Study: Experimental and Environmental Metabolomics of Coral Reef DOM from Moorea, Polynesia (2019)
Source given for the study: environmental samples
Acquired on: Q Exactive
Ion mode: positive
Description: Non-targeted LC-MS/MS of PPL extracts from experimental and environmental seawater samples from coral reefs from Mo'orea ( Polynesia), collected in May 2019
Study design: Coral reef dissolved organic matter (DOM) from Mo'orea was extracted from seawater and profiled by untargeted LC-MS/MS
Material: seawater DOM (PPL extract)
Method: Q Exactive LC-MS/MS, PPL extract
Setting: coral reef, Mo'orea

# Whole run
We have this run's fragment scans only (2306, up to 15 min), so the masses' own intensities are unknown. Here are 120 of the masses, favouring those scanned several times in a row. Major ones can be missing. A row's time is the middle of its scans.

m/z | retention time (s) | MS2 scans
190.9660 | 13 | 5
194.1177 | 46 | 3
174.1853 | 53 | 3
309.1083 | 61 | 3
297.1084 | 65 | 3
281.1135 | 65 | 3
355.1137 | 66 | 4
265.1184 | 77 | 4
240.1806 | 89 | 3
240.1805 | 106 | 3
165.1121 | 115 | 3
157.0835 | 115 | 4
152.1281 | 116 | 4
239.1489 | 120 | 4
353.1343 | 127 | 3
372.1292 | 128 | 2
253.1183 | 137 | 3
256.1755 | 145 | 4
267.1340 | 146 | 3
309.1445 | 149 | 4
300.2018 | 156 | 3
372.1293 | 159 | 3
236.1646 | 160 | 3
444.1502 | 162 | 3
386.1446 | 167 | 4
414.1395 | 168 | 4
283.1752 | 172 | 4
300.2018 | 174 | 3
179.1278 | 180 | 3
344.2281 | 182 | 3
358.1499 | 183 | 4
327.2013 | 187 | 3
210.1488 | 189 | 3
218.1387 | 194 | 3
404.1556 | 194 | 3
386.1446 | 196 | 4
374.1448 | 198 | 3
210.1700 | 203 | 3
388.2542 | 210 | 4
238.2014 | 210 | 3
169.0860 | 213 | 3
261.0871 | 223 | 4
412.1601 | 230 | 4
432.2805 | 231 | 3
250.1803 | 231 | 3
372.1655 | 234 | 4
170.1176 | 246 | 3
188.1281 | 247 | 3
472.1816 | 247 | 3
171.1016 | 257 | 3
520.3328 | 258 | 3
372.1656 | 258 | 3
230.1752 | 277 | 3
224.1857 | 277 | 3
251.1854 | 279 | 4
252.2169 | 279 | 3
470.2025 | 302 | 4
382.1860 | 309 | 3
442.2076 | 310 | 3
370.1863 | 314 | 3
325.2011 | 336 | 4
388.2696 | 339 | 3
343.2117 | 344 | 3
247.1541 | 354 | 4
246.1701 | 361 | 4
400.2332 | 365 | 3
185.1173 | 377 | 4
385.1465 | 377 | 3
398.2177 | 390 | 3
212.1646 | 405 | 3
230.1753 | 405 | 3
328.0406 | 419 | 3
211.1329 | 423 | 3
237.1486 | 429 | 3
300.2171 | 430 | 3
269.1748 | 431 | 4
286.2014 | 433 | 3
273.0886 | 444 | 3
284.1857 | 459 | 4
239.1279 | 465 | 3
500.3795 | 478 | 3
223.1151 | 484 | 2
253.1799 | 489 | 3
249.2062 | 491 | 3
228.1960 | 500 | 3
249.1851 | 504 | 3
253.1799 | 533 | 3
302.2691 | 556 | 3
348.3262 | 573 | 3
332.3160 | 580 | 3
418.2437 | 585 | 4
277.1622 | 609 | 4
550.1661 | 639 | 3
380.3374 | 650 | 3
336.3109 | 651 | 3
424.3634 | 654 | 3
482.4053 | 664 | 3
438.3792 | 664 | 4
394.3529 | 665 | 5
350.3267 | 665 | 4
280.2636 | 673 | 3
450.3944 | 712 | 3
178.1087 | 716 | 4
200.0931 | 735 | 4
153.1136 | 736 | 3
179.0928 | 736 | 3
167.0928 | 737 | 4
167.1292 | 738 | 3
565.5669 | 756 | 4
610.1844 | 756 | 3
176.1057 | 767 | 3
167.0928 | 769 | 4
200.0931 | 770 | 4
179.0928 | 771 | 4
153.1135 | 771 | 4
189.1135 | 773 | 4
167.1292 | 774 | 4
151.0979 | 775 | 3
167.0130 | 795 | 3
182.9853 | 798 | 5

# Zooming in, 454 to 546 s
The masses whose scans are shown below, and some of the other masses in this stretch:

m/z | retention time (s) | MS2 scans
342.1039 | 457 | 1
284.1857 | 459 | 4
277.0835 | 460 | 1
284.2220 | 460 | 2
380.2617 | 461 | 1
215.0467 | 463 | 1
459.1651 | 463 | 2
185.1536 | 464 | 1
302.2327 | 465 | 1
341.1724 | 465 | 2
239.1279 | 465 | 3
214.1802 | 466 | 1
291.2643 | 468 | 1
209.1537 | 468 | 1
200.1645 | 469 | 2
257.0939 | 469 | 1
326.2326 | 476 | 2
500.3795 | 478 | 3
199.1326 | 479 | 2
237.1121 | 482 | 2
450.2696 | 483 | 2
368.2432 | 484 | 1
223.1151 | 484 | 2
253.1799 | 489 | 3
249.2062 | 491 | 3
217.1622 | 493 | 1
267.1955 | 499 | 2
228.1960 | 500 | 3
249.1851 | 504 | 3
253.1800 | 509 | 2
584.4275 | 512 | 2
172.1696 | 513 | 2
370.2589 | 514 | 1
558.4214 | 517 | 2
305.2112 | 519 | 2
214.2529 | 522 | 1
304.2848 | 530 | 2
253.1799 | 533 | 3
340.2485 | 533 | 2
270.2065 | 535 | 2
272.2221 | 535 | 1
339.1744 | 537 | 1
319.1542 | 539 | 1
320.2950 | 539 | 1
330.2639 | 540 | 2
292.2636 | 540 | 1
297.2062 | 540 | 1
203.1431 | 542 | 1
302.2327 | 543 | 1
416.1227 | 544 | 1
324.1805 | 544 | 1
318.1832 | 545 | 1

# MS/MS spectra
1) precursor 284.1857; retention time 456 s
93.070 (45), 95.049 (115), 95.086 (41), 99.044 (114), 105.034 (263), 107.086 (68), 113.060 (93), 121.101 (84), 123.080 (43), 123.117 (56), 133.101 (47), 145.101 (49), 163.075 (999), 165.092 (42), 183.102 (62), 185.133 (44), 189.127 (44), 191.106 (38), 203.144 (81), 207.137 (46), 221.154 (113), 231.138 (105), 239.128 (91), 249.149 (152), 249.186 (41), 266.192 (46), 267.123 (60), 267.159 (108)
Ion C15H26NO4+, likely [M+NH4]+ of C15H22O4; structure open.

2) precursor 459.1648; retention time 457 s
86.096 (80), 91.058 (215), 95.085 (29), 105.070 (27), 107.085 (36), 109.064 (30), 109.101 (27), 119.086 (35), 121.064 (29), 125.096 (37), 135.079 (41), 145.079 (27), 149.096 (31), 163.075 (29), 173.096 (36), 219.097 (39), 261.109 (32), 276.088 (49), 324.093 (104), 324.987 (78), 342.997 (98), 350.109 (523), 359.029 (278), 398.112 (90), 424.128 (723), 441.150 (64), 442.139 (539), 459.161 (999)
Losses from the precursor: NH3 to 442.139, H2O + NH3 to 424.128. Small ions: 173.096 C12H13O+, 86.096 C5H12N+. Formula: undetermined. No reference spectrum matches.

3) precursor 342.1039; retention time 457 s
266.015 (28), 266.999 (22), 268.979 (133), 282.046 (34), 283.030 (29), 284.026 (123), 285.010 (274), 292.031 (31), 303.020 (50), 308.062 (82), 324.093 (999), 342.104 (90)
Losses from the precursor: H2O to 324.093. Candidate ion formulas, none certain: C21H13FN3O+, score 0.60. If right, neutral C21H12FN3O, [M+H]+. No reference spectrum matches.

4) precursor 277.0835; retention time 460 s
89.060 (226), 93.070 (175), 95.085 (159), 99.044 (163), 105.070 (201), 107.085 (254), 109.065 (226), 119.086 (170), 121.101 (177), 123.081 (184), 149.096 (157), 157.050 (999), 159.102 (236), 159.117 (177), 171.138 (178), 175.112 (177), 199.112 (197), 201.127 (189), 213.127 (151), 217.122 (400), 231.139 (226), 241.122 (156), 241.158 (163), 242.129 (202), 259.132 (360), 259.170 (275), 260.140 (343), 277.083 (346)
Small ions: 159.102 C8H15O3+, 157.050 C7H9O4+, 149.096 C10H13O+, 123.081 C8H11O+, 121.101 C9H13+, 119.086 C9H11+, 109.065 C7H9O+, 107.085 C8H11+, 105.070 C8H9+, 99.044 C5H7O2+, 95.085 C7H11+, 93.070 C7H9+, 89.060 C4H9O2+. Formula: undetermined. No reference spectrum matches.

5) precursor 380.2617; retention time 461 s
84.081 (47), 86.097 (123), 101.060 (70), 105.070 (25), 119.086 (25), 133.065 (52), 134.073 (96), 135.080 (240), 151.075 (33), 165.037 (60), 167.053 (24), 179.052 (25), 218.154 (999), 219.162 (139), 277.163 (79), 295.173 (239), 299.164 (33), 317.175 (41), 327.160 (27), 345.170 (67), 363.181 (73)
Small ions: 135.080 C9H11O+, 101.060 C5H9O2+, 86.097 C5H12N+. Candidate ion formulas, none certain: C22H38NO2S+, score 0.21. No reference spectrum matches.

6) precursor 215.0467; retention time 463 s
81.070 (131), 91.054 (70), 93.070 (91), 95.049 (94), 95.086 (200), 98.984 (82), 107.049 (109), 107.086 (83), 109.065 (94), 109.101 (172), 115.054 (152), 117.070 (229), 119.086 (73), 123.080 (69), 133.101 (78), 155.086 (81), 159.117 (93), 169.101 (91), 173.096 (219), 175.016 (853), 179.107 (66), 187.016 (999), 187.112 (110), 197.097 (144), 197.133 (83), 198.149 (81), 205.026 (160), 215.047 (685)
Ion C9H12O4P+, likely [M+H]+ of C9H11O4P; structure open.
Assigned peaks:
m/z 215.047 precursor
m/z 187.016 C7H8O4P+
m/z 175.016 C6H8O4P+
m/z 123.080 C8H11O+
m/z 119.086 C9H11+
m/z 117.070 C9H9+
m/z 115.054 C9H7+
m/z 109.065 C7H9O+
m/z 107.086 C8H11+
m/z 107.049 C7H7O+
m/z 98.984 H4O4P+
m/z 95.086 C7H11+
m/z 95.049 C6H7O+
m/z 93.070 C7H9+
m/z 91.054 C7H7+
m/z 81.070 C6H9+

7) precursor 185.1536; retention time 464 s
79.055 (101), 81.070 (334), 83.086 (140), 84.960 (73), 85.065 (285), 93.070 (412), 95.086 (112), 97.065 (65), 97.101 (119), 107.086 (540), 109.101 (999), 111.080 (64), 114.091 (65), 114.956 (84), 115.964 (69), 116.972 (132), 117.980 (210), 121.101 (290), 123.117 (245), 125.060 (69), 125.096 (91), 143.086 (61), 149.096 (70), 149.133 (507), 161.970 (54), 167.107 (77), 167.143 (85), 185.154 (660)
Ion C11H21O2+, likely [M+H]+ of C11H20O2; structure open.
Assigned peaks:
m/z 185.154 precursor
m/z 167.143 C11H19O+
m/z 149.133 C11H17+
m/z 125.096 C8H13O+
m/z 123.117 C9H15+
m/z 121.101 C9H13+
m/z 111.080 C7H11O+
m/z 109.101 C8H13+
m/z 107.086 C8H11+
m/z 97.101 C7H13+
m/z 97.065 C6H9O+
m/z 95.086 C7H11+
m/z 93.070 C7H9+
m/z 85.065 C5H9O+
m/z 83.086 C6H11+
m/z 81.070 C6H9+
m/z 79.055 C6H7+

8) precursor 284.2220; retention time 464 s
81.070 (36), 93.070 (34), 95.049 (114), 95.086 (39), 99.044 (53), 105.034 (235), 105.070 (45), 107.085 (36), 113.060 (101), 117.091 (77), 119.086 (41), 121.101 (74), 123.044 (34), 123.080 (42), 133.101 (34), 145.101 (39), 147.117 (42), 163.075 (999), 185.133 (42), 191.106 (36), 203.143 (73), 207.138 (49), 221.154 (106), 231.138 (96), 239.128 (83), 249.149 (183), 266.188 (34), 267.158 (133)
Ion C16H30NO3+, likely [M+NH4]+ of C16H26O3; structure open. Some main peaks are unassigned, so the spectrum may be mixed.

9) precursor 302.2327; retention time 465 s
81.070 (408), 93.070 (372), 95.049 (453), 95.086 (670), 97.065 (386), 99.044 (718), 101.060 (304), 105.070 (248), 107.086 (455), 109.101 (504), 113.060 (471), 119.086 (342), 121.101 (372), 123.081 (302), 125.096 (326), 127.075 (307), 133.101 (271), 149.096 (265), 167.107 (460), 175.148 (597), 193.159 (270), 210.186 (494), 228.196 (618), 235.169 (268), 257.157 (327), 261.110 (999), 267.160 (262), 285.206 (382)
Best ion formula, uncertain: C16H32NO4+.
Assigned peaks:
m/z 285.206 C16H29O4+
m/z 235.169 C15H23O2+
m/z 228.196 C13H26NO2+
m/z 210.186 C13H24NO+
m/z 193.159 C13H21O+
m/z 175.148 C13H19+
m/z 149.096 C10H13O+
m/z 133.101 C10H13+
m/z 127.075 C7H11O2+
m/z 125.096 C8H13O+
m/z 123.081 C8H11O+
m/z 121.101 C9H13+
m/z 119.086 C9H11+
m/z 113.060 C6H9O2+
m/z 109.101 C8H13+
m/z 107.086 C8H11+
m/z 105.070 C8H9+
m/z 101.060 C5H9O2+
m/z 99.044 C5H7O2+
m/z 97.065 C6H9O+
m/z 95.086 C7H11+
m/z 95.049 C6H7O+
m/z 93.070 C7H9+
m/z 81.070 C6H9+

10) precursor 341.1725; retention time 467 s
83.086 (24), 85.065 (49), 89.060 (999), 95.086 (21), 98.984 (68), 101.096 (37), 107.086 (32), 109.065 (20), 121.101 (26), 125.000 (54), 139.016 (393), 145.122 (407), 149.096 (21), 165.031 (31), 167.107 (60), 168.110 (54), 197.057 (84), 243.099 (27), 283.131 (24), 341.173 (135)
Best ion formula, uncertain: C14H30O7P+.
Assigned peaks:
m/z 341.173 precursor
m/z 197.057 C6H14O5P+
m/z 167.107 C10H15O2+
m/z 145.122 C8H17O2+
m/z 139.016 C3H8O4P+
m/z 125.000 C2H6O4P+
m/z 98.984 H4O4P+
m/z 89.060 C4H9O2+
m/z 85.065 C5H9O+

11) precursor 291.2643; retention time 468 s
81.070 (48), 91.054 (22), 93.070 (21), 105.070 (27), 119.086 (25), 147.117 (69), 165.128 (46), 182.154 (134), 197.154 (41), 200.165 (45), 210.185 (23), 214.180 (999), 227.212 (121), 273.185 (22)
Candidate ion formulas, none certain: C15H35N2O3+, score 0.13. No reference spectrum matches.

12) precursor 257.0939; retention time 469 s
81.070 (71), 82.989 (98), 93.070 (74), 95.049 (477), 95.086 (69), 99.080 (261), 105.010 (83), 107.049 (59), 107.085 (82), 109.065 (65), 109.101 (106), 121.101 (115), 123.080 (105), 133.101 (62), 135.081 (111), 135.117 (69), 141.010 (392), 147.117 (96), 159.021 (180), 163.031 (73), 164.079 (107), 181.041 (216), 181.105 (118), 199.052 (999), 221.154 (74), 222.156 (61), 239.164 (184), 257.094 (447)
Candidate ion formulas, none certain: C12H18O4P+, score 0.53; C13H18ClO3+, score 0.10. If right, neutral C12H17O4P, [M+H]+. Under C12H18O4P+: assigned ions: 199.052 C9H12O3P+, 159.021 C6H8O3P+, 147.117 C11H15+, 135.117 C10H15+, 135.081 C9H11O+, 133.101 C10H13+, 123.080 C8H11O+, 121.101 C9H13+, 109.101 C8H13+, 109.065 C7H9O+, 107.085 C8H11+, 107.049 C7H7O+, 99.080 C6H11O+, 95.086 C7H11+, 95.049 C6H7O+, 93.070 C7H9+, 82.989 H4O3P+, 81.070 C6H9+. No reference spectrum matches.

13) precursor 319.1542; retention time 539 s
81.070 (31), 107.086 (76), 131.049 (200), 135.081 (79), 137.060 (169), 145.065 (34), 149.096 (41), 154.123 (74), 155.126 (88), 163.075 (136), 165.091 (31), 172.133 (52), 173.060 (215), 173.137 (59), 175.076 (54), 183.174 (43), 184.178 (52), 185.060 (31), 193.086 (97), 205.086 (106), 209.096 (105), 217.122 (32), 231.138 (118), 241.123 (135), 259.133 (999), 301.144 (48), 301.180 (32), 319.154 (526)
Composition C18H23O5+; not identified further.
Assigned peaks:
m/z 319.154 precursor
m/z 301.144 C18H21O4+
m/z 259.133 C16H19O3+
m/z 241.123 C16H17O2+
m/z 231.138 C15H19O2+
m/z 209.096 C15H13O+
m/z 205.086 C12H13O3+
m/z 193.086 C11H13O3+
m/z 175.076 C11H11O2+
m/z 173.060 C11H9O2+
m/z 163.075 C10H11O2+
m/z 149.096 C10H13O+
m/z 137.060 C8H9O2+
m/z 135.081 C9H11O+
m/z 131.049 C9H7O+
m/z 107.086 C8H11+

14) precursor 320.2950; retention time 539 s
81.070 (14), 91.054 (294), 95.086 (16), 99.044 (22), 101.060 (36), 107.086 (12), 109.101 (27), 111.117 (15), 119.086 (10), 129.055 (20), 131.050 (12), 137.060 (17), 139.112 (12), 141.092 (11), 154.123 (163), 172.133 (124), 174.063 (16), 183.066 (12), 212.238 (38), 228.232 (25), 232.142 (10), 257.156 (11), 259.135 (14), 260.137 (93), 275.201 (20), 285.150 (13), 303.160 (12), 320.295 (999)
Composition C21H38NO+; not identified further.
Assigned peaks:
m/z 320.295 precursor
m/z 228.232 C14H30NO+
m/z 212.238 C14H30N+
m/z 154.123 C9H16NO+
m/z 139.112 C9H15O+
m/z 111.117 C8H15+
m/z 109.101 C8H13+
m/z 107.086 C8H11+
m/z 95.086 C7H11+
m/z 91.054 C7H7+
m/z 81.070 C6H9+

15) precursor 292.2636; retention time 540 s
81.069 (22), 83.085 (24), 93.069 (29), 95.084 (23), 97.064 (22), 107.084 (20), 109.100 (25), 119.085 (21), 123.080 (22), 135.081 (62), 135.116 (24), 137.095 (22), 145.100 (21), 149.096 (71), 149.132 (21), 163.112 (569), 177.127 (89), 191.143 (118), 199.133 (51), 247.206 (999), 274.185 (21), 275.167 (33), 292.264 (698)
Composition C19H34NO+; not identified further. Likely class: Benzene and substituted derivatives.
Assigned peaks:
m/z 292.264 precursor
m/z 247.206 C17H27O+
m/z 191.143 C13H19O+
m/z 177.127 C12H17O+
m/z 163.112 C11H15O+
m/z 149.096 C10H13O+
m/z 135.081 C9H11O+

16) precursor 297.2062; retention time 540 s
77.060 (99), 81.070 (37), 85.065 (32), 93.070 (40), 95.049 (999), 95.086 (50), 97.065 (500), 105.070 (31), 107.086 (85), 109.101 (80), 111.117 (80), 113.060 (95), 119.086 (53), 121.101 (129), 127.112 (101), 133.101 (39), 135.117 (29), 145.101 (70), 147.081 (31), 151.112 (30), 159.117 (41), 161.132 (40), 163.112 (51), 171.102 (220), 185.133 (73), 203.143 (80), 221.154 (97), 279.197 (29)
Composition C17H29O4+; not identified further.
Assigned peaks:
m/z 221.154 C14H21O2+
m/z 203.143 C14H19O+
m/z 185.133 C14H17+
m/z 171.102 C9H15O3+
m/z 163.112 C11H15O+
m/z 161.132 C12H17+
m/z 159.117 C12H15+
m/z 145.101 C11H13+
m/z 127.112 C8H15O+
m/z 121.101 C9H13+
m/z 119.086 C9H11+
m/z 113.060 C6H9O2+
m/z 111.117 C8H15+
m/z 109.101 C8H13+
m/z 107.086 C8H11+
m/z 97.065 C6H9O+
m/z 95.086 C7H11+
m/z 95.049 C6H7O+
m/z 93.070 C7H9+
m/z 77.060 C3H9O2+

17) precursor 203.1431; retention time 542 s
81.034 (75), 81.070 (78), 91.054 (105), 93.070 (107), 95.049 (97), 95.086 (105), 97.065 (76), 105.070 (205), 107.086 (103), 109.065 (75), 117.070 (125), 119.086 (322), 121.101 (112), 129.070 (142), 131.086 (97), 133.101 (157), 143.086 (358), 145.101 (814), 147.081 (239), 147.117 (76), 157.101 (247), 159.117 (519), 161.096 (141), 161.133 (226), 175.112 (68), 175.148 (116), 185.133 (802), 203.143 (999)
Composition C14H19O+; not identified further.
Assigned peaks:
m/z 203.143 precursor
m/z 185.133 C14H17+
m/z 175.148 C13H19+
m/z 175.112 C12H15O+
m/z 161.133 C12H17+
m/z 161.096 C11H13O+
m/z 159.117 C12H15+
m/z 157.101 C12H13+
m/z 147.117 C11H15+
m/z 147.081 C10H11O+
m/z 145.101 C11H13+
m/z 143.086 C11H11+
m/z 133.101 C10H13+
m/z 131.086 C10H11+
m/z 129.070 C10H9+
m/z 121.101 C9H13+
m/z 119.086 C9H11+
m/z 117.070 C9H9+
m/z 109.065 C7H9O+
m/z 107.086 C8H11+
m/z 105.070 C8H9+
m/z 97.065 C6H9O+
m/z 95.086 C7H11+
m/z 95.049 C6H7O+
m/z 93.070 C7H9+
m/z 91.054 C7H7+
m/z 81.070 C6H9+
m/z 81.034 C5H5O+

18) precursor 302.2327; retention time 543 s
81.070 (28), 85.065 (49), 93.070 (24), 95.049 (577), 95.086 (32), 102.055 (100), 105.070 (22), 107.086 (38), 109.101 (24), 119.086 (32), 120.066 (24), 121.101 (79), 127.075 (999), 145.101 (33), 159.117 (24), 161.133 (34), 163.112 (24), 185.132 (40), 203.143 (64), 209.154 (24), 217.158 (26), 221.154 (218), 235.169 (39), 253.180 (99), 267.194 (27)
Composition C16H32NO4+; not identified further.
Assigned peaks:
m/z 253.180 C15H25O3+
m/z 221.154 C14H21O2+
m/z 203.143 C14H19O+
m/z 185.132 C14H17+
m/z 127.075 C7H11O2+
m/z 121.101 C9H13+
m/z 95.049 C6H7O+
m/z 85.065 C5H9O+

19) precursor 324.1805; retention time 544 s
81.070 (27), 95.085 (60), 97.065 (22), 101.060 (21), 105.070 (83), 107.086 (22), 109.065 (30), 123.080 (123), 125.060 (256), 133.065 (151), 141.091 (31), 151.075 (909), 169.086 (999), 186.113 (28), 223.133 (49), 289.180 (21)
Composition C17H26NO5+; not identified further.
Assigned peaks:
m/z 223.133 C13H19O3+
m/z 169.086 C9H13O3+
m/z 151.075 C9H11O2+
m/z 133.065 C9H9O+
m/z 125.060 C7H9O2+
m/z 123.080 C8H11O+
m/z 105.070 C8H9+
m/z 95.085 C7H11+

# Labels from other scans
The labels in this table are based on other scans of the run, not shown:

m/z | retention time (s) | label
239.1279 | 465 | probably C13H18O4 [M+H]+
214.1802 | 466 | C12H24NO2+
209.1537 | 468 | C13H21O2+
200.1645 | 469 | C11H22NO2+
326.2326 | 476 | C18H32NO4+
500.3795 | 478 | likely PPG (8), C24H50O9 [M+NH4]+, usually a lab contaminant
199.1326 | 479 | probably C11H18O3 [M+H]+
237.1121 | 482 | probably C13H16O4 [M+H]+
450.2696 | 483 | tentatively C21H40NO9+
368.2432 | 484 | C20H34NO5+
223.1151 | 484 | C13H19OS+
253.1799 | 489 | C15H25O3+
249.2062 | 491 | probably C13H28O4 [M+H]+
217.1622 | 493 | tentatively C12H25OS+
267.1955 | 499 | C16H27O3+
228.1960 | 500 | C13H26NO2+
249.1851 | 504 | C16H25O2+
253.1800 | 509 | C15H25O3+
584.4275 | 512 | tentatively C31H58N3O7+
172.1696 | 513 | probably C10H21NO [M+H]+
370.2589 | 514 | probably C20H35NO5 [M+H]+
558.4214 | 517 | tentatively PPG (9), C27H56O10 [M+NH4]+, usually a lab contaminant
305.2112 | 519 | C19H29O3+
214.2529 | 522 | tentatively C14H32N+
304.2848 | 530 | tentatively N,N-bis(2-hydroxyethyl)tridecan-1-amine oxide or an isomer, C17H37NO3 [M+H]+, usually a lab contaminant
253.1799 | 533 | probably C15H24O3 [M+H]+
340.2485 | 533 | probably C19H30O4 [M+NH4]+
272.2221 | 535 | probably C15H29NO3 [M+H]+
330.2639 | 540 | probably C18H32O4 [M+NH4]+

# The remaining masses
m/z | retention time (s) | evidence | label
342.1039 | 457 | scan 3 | unknown
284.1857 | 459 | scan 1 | probably C15H22O4 [M+NH4]+
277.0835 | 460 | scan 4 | unknown
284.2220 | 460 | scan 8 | probably C16H26O3 [M+NH4]+ (the spectrum may be mixed)
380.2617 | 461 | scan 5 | unknown
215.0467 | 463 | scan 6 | probably C9H11O4P [M+H]+
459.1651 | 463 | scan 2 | unknown
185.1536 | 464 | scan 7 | probably C11H20O2 [M+H]+
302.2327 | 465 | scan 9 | tentatively C16H32NO4+
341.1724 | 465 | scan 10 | tentatively C14H30O7P+
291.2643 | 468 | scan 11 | unknown
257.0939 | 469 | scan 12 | unknown
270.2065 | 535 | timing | probably [M+NH4]+ of the molecule that gives 253.1799 (C15H24O3)
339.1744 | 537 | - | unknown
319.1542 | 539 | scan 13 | C18H23O5+
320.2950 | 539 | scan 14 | C21H38NO+
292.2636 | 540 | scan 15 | C19H34NO+
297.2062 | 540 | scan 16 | C17H29O4+
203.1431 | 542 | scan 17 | C14H19O+
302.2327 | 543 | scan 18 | C16H32NO4+
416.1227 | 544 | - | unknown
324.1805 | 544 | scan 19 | C17H26NO5+
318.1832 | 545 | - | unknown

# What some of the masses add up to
- At 533 s, 2 masses probably come from one molecule, C15H24O3: 253.1799 [M+H]+ and 270.2065 [M+NH4]+.